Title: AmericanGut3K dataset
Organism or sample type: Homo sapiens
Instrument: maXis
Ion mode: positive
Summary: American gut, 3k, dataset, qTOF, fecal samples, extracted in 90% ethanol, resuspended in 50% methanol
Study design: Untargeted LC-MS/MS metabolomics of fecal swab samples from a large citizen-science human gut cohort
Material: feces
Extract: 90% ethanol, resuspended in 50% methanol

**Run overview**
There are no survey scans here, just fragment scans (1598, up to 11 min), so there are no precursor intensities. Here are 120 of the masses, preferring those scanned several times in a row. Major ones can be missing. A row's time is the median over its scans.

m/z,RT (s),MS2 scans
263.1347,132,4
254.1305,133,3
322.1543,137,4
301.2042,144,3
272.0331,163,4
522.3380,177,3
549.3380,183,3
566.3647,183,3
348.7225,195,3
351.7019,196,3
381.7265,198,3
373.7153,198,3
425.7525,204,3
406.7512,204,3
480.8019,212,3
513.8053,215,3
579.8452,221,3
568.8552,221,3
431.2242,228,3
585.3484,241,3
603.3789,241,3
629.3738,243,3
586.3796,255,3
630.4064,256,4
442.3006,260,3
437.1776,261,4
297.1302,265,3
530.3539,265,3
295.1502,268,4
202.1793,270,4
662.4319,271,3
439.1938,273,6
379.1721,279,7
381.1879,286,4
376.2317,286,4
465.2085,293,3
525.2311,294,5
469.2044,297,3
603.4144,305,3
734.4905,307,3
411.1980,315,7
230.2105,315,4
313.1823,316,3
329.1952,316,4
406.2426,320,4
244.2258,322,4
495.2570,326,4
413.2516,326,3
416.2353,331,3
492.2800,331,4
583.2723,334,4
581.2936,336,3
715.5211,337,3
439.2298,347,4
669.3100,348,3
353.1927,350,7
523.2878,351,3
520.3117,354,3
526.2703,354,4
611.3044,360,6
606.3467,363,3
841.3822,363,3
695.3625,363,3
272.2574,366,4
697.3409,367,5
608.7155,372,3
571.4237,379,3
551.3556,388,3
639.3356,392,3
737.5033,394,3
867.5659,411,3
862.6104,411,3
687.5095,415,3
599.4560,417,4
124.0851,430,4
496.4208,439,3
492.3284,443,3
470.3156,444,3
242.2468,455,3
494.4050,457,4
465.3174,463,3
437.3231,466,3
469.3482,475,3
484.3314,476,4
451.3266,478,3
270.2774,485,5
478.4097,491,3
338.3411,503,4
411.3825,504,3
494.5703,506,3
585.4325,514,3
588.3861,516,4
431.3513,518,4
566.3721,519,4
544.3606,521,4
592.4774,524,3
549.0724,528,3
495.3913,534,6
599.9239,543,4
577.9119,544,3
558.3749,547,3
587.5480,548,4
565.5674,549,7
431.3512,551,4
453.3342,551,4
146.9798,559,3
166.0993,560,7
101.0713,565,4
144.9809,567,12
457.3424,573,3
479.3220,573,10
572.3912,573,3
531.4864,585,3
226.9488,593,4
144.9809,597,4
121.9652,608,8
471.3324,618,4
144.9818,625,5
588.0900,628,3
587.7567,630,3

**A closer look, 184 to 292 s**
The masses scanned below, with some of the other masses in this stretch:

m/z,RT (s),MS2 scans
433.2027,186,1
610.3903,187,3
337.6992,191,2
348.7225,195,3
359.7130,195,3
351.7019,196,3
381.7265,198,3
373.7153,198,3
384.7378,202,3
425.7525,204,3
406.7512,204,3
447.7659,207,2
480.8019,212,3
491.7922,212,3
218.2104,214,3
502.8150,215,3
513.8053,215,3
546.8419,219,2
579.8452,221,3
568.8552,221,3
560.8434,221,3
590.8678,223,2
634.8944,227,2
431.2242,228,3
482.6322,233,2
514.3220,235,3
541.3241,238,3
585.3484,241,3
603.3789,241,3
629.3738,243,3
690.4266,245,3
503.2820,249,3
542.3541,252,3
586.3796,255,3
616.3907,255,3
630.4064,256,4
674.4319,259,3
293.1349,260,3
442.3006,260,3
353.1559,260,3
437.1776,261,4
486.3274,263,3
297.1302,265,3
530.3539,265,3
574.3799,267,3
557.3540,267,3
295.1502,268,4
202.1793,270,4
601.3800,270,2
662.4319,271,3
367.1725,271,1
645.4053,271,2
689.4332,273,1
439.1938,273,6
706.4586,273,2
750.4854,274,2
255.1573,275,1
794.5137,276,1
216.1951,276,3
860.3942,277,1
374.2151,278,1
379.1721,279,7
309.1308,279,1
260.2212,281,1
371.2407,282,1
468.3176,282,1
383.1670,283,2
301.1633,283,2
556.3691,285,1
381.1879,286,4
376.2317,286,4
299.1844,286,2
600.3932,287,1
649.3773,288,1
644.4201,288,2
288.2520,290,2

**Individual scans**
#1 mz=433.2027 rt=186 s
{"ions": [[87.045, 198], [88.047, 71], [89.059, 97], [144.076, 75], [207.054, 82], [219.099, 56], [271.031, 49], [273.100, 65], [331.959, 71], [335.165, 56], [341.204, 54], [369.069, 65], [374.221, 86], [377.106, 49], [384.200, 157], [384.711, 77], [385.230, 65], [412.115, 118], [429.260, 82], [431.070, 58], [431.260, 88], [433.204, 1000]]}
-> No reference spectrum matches. Formula: undetermined. By mass alone: 144.076 C5H10N3O2+, 89.059 C4H9O2+, 87.045 C4H7O2+.

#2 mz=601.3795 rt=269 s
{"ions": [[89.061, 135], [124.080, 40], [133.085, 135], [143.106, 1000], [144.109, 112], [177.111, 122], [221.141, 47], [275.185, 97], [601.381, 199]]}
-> Ion formula probably C28H57O13+. Estimated probability 0.66.
Fragment ions:
- 133.085 C6H13O3+
- 143.106 C8H15O2+
- 275.185 C14H27O5+
- 601.381 C28H57O13+ precursor
Ranked candidates for C28H56O13 [M+H]+:
- CCCCCC(=O)OCCOCCOCCOCCOCCOCCOCCOCCOCCOCCOCCO, p=0.48
- something else, p=0.52

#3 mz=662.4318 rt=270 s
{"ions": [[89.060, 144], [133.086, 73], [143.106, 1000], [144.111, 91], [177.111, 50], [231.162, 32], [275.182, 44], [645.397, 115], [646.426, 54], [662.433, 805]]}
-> Likely CCCCCC(=O)OCCOCCOCCOCCOCCOCCOCCOCCOCCOCCOCCOCCO (C30H60O14, [M+NH4]+). Estimated probability 0.71. Likely class: Fatty Acyls.
Fragment ions:
- 89.060 C4H9O2+ (*CCOCCO)
- 133.086 C6H13O3+ (*CCOCCOCCO)
- 143.106 C8H15O2+ (*CCOC(=O)CCCCC)
- 662.433 C30H64NO14+ precursor
Ranked candidates for C30H60O14 [M+NH4]+:
- CCCCCC(=O)OCCOCCOCCOCCOCCOCCOCCOCCOCCOCCOCCOCCO, p=0.71
- something else, p=0.29

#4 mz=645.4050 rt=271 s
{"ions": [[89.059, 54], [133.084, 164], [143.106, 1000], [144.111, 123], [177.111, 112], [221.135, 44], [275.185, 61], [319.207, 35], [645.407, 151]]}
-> Elutes with scan 3, and together they fit one molecule, C30H60O14, as [M+NH4]+ there and [M+H]+ here. [M+H]+ of C30H60O14; best candidate, uncertain: CCCCCC(=O)OCCOCCOCCOCCOCCOCCOCCOCCOCCOCCOCCOCCO. Estimated probability 0.58.
Fragment ions:
- 89.059 C4H9O2+
- 143.106 C8H15O2+
- 275.185 C14H27O5+
- 645.407 C30H61O14+ precursor
Ranked candidates for C30H60O14 [M+H]+:
- CCCCCC(=O)OCCOCCOCCOCCOCCOCCOCCOCCOCCOCCOCCOCCO, p=0.58
- something else, p=0.42

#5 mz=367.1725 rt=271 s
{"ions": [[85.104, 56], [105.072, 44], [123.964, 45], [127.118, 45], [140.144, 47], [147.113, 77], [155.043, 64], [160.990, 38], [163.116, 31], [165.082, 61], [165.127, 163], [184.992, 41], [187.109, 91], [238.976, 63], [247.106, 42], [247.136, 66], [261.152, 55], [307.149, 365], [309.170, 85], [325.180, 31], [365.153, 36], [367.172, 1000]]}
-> Ion formula probably C17H28NaO7+. Estimated probability 0.81.
Fragment ions:
- 165.127 C11H17O+
- 187.109 C11H16NaO+
- 307.149 C15H24NaO5+
- 309.170 C17H25O5+
- 367.172 C17H28NaO7+ precursor

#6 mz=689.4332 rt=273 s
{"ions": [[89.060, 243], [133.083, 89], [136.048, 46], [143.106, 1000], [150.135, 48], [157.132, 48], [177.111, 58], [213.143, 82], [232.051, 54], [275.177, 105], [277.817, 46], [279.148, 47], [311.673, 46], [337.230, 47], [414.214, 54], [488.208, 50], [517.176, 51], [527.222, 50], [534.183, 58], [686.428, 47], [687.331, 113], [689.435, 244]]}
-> Ion formula probably C32H65O15+. This ion alone may not settle the call. Estimated probability 0.78.
Fragment ions:
- 89.060 C4H9O2+
- 143.106 C8H15O2+
- 689.435 C32H65O15+ precursor

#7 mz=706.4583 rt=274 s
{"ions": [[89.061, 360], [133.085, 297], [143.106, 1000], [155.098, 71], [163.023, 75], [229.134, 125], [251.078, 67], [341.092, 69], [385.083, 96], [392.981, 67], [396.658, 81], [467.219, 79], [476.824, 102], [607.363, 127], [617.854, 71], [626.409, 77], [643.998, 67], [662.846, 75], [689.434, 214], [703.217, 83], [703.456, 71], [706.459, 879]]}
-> Ion formula probably C32H68NO15+. A better scan would help confirm this. Estimated probability 0.80.
Fragment ions:
- 133.085 C6H13O3+
- 143.106 C8H15O2+
- 163.023 C5H7O6+
- 626.409 C30H60NO12+
- 689.434 C32H65O15+
- 706.459 C32H68NO15+ precursor

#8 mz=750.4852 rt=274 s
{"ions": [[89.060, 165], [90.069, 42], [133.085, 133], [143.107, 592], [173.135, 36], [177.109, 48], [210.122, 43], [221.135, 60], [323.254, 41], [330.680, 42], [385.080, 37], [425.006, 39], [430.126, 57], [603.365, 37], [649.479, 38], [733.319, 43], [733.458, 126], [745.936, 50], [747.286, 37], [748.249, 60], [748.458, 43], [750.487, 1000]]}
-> Ion formula probably C34H72NO16+. A better scan would help confirm this. Estimated probability 0.69.
Fragment ions:
- 89.060 C4H9O2+
- 133.085 C6H13O3+
- 143.107 C8H15O2+
- 733.458 C34H69O16+
- 750.487 C34H72NO16+ precursor
Ranked candidates for C34H68O16 [M+NH4]+:
- CCCCCC(=O)OCCOCCOCCOCCOCCOCCOCCOCCOCCOCCOCCOCCOCCOCCO (in silico), p=0.13
- something else, p=0.87

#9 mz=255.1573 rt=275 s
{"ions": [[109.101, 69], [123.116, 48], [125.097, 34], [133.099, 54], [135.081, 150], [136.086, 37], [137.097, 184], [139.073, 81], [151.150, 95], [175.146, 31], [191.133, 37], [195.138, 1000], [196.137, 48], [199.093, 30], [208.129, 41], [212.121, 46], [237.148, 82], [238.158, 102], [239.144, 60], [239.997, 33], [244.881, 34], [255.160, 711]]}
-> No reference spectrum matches. Formula: undetermined. By mass alone: 109.101 C8H13+.

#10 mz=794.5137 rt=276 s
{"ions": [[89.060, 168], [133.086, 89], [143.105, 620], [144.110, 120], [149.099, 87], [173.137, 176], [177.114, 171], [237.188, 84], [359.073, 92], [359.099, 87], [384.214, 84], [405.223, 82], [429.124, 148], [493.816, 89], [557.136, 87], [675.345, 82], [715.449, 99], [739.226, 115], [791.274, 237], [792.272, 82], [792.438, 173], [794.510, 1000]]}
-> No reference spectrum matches. Formula: undetermined. By mass alone: 133.086 C6H13O3+, 89.060 C4H9O2+.

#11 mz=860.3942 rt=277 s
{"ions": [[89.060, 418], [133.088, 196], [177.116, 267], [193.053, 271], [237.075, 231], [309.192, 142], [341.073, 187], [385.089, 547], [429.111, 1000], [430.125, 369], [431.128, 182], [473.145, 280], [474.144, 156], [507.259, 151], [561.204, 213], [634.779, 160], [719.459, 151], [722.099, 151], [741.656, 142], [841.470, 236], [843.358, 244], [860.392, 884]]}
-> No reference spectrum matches. Formula: undetermined. By mass alone: 89.060 C4H9O2+.

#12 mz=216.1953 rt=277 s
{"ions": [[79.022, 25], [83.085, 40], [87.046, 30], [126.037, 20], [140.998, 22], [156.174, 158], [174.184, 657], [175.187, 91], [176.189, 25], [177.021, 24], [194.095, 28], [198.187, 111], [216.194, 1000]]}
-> Ion C12H26NO2+, likely [M+H]+ of C12H25NO2; structure open. A better scan would help confirm this. Estimated probability 0.92.
Fragment ions:
- 83.085 C6H11+
- 156.174 C10H22N+
- 174.184 C10H24NO+
- 216.194 C12H26NO2+ precursor
Ranked candidates for C12H25NO2 [M+H]+:
- CC(=O)NCCCCCCCCCCO (in silico), p=0.13
- CCCCCCCCN(CCO)C(C)=O (in silico), p=0.04
- something else, p=0.83

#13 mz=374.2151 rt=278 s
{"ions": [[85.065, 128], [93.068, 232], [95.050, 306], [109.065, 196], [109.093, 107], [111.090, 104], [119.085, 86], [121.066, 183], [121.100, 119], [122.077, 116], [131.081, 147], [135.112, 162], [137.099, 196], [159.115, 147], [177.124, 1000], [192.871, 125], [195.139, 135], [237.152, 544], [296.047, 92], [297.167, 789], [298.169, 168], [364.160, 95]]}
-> The ion is C18H32NO7+. A better scan would help confirm this. Some main peaks are unassigned, so the spectrum may be mixed.

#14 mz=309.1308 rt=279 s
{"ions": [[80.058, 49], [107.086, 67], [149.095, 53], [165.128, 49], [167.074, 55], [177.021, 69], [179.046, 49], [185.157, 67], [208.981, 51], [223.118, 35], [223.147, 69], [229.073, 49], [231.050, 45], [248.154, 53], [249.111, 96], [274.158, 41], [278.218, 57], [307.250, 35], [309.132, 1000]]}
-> Ion formula probably C14H22NaO6+. A better scan would help confirm this.

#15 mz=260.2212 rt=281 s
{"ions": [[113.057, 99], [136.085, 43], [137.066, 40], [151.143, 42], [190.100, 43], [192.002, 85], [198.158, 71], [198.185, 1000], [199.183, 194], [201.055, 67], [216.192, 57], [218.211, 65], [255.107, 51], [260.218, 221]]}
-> Ion C14H30NO3+, likely [M+H]+ of C14H29NO3; structure open. A better scan would help confirm this. Estimated probability 0.81.
Fragment ions:
- 198.185 C12H24NO+
- 218.211 C12H28NO2+
- 260.218 C14H30NO3+ precursor
Ranked candidates for C14H29NO3 [M+H]+:
- N-[2-(2-hydroxyethoxy)ethyl]-N-octylacetamide, CCCCCCCCN(CCOCCO)C(C)=O, p=0.33
- something else, p=0.67

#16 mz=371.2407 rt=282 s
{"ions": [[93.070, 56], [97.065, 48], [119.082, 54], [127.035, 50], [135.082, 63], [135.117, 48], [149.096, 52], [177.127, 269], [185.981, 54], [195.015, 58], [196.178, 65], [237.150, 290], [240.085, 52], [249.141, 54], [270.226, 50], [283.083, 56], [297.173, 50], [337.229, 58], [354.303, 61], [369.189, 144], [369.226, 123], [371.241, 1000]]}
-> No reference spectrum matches. Formula: undetermined. By mass alone: 135.117 C10H15+, 97.065 C6H9O+, 93.070 C7H9+.

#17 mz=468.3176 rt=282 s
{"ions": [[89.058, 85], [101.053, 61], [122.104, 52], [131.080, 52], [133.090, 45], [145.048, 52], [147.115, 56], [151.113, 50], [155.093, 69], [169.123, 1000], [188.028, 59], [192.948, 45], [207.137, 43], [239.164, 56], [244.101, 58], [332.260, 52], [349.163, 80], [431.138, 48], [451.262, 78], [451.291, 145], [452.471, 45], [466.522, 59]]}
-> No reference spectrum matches. Formula: undetermined. Precursor loses NH3 to 451.291. By mass alone: 169.123 C10H17O2+.

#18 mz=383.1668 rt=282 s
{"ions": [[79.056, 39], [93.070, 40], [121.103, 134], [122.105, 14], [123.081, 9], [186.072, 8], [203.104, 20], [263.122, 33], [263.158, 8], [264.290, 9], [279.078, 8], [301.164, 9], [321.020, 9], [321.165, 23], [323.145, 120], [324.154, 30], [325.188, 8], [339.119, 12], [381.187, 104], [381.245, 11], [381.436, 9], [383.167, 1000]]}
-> Ion formula probably C17H28NaO8+. A better scan would help confirm this.

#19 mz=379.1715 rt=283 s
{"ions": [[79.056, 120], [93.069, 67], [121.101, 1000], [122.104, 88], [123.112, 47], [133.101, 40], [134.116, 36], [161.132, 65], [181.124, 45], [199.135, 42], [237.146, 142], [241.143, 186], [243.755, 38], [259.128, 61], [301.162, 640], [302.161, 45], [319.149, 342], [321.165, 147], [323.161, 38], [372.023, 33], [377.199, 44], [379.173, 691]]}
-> Ion C18H28NaO7+, likely [M+Na]+ of C18H28O7; structure open. Estimated probability 0.92. Likely class: Carboxylic acids and derivatives. A better scan would help confirm this.
Fragment ions:
- 93.069 C7H9+
- 121.101 C9H13+
- 133.101 C10H13+
- 161.132 C12H17+
- 237.146 C12H22NaO3+
- 241.143 C13H21O4+
- 259.128 C14H20NaO3+
- 319.149 C16H24NaO5+
- 321.165 C16H26NaO5+
- 379.173 C18H28NaO7+ precursor

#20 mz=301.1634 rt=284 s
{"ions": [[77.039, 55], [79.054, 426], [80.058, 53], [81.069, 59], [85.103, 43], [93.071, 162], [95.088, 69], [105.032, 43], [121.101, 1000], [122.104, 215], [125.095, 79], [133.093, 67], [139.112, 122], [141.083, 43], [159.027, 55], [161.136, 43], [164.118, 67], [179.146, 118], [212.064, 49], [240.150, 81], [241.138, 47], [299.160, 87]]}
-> Ion C15H25O6+, likely [M+H]+ of C15H24O6; structure open. A better scan would help confirm this. Estimated probability 0.75.
Fragment ions:
- 77.039 C6H5+
- 79.054 C6H7+
- 81.069 C6H9+
- 121.101 C9H13+
- 125.095 C8H13O+
- 139.112 C9H15O+

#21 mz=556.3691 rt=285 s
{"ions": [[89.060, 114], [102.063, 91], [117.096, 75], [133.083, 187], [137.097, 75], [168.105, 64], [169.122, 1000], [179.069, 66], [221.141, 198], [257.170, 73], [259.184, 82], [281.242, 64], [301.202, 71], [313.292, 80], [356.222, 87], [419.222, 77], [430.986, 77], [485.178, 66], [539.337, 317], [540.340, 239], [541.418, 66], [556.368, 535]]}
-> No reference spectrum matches. Formula: undetermined. By mass alone: 137.097 C9H13O+, 89.060 C4H9O2+.

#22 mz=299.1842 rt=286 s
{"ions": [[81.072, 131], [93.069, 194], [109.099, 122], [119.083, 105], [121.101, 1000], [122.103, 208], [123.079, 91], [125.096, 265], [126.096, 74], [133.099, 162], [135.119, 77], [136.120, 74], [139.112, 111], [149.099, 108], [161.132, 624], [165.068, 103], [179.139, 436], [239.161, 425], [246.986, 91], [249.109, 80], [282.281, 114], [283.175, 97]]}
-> Ion C16H27O5+, likely [M+H]+ of C16H26O5; structure open. A better scan would help confirm this. Estimated probability 0.82.
Fragment ions:
- 93.069 C7H9+
- 121.101 C9H13+
- 123.079 C8H11O+
- 125.096 C8H13O+
- 139.112 C9H15O+
- 161.132 C12H17+
Ranked candidates for C16H26O5 [M+H]+:
- Artemether, COC1OC2OC3(C)CCC4C(C)CCC(C1C)C24OO3, p=0.31
- COC1OC2OC3(C)OC24C(CC3O)C(C)CCC4C1C, p=0.13
- COC1OC(OC(C)=O)C23OCCC2C(C)CCC3C1C, p=0.13
- something else, p=0.43

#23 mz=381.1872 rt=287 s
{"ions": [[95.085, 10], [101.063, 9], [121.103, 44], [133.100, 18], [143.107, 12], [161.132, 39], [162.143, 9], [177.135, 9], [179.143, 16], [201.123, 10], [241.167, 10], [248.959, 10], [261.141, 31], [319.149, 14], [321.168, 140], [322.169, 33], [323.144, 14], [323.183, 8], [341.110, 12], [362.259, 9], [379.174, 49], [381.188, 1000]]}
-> Ion formula probably C18H30NaO7+. Estimated probability 0.54.
Fragment ions:
- 95.085 C7H11+
- 133.100 C10H13+
- 143.107 C8H15O2+
- 161.132 C12H17+
- 179.143 C12H19O+
- 321.168 C16H26NaO5+
- 381.188 C18H30NaO7+ precursor

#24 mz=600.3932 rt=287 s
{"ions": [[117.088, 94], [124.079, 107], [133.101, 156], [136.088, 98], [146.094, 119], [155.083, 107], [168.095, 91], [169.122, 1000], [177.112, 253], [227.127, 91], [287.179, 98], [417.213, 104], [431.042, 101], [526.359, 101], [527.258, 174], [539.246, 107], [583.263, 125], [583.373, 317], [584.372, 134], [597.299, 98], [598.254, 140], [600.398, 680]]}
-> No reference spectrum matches. Formula: undetermined. By mass alone: 133.101 C10H13+.

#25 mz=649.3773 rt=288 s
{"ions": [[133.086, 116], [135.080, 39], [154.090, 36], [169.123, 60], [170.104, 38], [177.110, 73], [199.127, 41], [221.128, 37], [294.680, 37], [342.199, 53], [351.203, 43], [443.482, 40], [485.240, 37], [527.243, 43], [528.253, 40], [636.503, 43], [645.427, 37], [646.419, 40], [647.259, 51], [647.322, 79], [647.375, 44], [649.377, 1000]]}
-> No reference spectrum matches. Formula: undetermined. By mass alone: 169.123 C10H17O2+.

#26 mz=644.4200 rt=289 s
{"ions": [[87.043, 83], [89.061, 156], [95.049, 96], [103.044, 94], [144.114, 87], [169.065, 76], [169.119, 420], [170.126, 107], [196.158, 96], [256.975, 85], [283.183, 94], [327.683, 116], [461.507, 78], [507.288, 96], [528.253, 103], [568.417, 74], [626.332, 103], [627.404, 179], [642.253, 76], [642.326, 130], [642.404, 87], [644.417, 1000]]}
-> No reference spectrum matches. Formula: undetermined. By mass alone: 95.049 C6H7O+, 87.043 C4H7O2+.

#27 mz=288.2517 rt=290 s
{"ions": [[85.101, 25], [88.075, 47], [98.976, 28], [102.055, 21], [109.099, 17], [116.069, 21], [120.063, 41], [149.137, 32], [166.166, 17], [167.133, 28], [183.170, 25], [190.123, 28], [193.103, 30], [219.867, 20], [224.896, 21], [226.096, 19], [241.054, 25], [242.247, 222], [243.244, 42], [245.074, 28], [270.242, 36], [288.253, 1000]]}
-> Tentatively CCCCCCCCCCCCCNC(CO)C(=O)O or a related isomer (C16H33NO3, [M+H]+). Estimated probability 0.60. Likely class: Carboxylic acids and derivatives.
Fragment ions:
- 85.101 C6H13+
- 88.075 C4H10NO+
- 102.055 C4H8NO2+
- 242.247 C15H32NO+
- 270.242 C16H32NO2+
- 288.253 C16H34NO3+ precursor

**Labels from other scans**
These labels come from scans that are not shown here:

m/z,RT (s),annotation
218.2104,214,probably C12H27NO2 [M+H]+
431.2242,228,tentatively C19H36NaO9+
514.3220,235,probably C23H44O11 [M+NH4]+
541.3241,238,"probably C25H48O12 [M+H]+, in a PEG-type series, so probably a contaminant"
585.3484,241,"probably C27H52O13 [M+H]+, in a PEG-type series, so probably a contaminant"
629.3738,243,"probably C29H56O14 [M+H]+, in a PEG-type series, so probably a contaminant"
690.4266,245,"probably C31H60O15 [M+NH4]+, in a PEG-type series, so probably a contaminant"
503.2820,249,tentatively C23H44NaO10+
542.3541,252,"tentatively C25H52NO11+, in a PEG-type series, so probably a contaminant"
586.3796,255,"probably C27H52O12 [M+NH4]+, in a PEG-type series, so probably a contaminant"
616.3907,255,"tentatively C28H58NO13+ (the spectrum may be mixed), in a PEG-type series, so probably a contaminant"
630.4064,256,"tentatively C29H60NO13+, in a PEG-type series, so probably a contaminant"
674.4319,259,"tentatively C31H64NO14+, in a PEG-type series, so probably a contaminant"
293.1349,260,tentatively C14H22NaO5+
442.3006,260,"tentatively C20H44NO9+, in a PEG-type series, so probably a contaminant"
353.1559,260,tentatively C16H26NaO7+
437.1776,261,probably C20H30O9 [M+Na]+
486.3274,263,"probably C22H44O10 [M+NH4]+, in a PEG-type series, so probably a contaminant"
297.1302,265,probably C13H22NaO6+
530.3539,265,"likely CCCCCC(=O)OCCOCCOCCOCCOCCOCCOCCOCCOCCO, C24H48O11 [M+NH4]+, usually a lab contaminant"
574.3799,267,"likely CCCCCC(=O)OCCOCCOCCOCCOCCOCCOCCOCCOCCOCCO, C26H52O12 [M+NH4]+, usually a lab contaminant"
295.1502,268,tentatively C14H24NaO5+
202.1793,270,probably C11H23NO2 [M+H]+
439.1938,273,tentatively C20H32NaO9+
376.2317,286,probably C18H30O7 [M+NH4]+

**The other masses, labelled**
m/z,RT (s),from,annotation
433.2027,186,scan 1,no label
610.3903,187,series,"probably a PEG-type polymer or detergent, in a series 44.026 Da apart in neutral mass"
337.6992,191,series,"probably a PEG-type polymer or detergent, in a series 44.026 Da apart in neutral mass"
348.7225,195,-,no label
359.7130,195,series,"probably a PEG-type polymer or detergent, in a series 44.026 Da apart in neutral mass"
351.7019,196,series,"probably a PEG-type polymer or detergent, in a series 44.026 Da apart in neutral mass"
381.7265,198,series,"probably a PEG-type polymer or detergent, in a series 44.026 Da apart in neutral mass"
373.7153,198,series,"probably a PEG-type polymer or detergent, in a series 44.026 Da apart in neutral mass"
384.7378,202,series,"probably a PEG-type polymer or detergent, in a series 44.026 Da apart in neutral mass"
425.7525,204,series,"probably a PEG-type polymer or detergent, in a series 44.026 Da apart in neutral mass"
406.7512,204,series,"probably a PEG-type polymer or detergent, in a series 44.026 Da apart in neutral mass"
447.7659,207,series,"probably a PEG-type polymer or detergent, in a series 44.026 Da apart in neutral mass"
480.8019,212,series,"probably a PEG-type polymer or detergent, in a series 44.026 Da apart in neutral mass"
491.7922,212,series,"probably a PEG-type polymer or detergent, in a series 44.026 Da apart in neutral mass"
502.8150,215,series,"probably a PEG-type polymer or detergent, in a series 44.026 Da apart in neutral mass"
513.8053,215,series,"probably a PEG-type polymer or detergent, in a series 44.026 Da apart in neutral mass"
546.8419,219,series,"probably a PEG-type polymer or detergent, in a series 44.026 Da apart in neutral mass"
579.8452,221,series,"probably a PEG-type polymer or detergent, in a series 44.026 Da apart in neutral mass"
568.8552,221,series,"probably a PEG-type polymer or detergent, in a series 44.026 Da apart in neutral mass"
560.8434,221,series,"probably a PEG-type polymer or detergent, in a series 44.026 Da apart in neutral mass"
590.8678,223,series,"probably a PEG-type polymer or detergent, in a series 44.026 Da apart in neutral mass"
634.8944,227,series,"probably a PEG-type polymer or detergent, in a series 44.026 Da apart in neutral mass"
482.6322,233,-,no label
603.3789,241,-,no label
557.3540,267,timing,"probably [M+H]+ of the molecule that gives 574.3799 (likely CCCCCC(=O)OCCOCCOCCOCCOCCOCCOCCOCCOCCOCCO), usually a lab contaminant"
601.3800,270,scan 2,tentatively C28H57O13+
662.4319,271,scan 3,"likely CCCCCC(=O)OCCOCCOCCOCCOCCOCCOCCOCCOCCOCCOCCOCCO, C30H60O14 [M+NH4]+, usually a lab contaminant"
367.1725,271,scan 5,tentatively C17H28NaO7+
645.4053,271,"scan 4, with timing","probably [M+H]+ of the molecule that gives 662.4319 (C30H60O14), usually a lab contaminant"
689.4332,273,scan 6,tentatively C32H65O15+
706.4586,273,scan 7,"tentatively C32H68NO15+, in a PEG-type series, so probably a contaminant"
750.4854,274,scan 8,"tentatively C34H72NO16+, in a PEG-type series, so probably a contaminant"
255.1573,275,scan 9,no label
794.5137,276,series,"probably a PEG-type polymer or detergent, in a series 44.026 Da apart in neutral mass"
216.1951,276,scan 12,probably C12H25NO2 [M+H]+
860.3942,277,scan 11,no label
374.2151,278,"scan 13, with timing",probably [M+NH4]+ of the molecule that gives 379.1721 (C18H28O7)
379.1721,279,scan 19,probably C18H28O7 [M+Na]+
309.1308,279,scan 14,tentatively C14H22NaO6+
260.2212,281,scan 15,probably C14H29NO3 [M+H]+
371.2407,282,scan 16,no label
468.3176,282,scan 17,no label
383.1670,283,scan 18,tentatively C17H28NaO8+
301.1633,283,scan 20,probably C15H24O6 [M+H]+
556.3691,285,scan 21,no label
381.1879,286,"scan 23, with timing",probably [M+Na]+ of the molecule that gives 376.2317 (C18H30O7)
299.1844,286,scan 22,probably C16H26O5 [M+H]+
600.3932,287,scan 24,no label
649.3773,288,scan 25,no label
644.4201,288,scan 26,no label
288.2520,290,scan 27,"tentatively CCCCCCCCCCCCCNC(CO)C(=O)O or an isomer, C16H33NO3 [M+H]+"

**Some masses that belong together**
- At 267 s, 2 masses probably come from one molecule, likely CCCCCC(=O)OCCOCCOCCOCCOCCOCCOCCOCCOCCOCCO (C26H52O12), usually a lab contaminant: 574.3799 [M+NH4]+ and 557.3540 [M+H]+.
- At 271 s, 2 masses probably come from one molecule, likely CCCCCC(=O)OCCOCCOCCOCCOCCOCCOCCOCCOCCOCCOCCOCCO (C30H60O14), usually a lab contaminant: 662.4319 [M+NH4]+ and 645.4053 [M+H]+.
- At 279 s, 2 masses probably come from one molecule, C18H28O7: 379.1721 [M+Na]+ and 374.2151 [M+NH4]+.
- At 286 s, 2 masses probably come from one molecule, C18H30O7: 376.2317 [M+NH4]+ and 381.1879 [M+Na]+.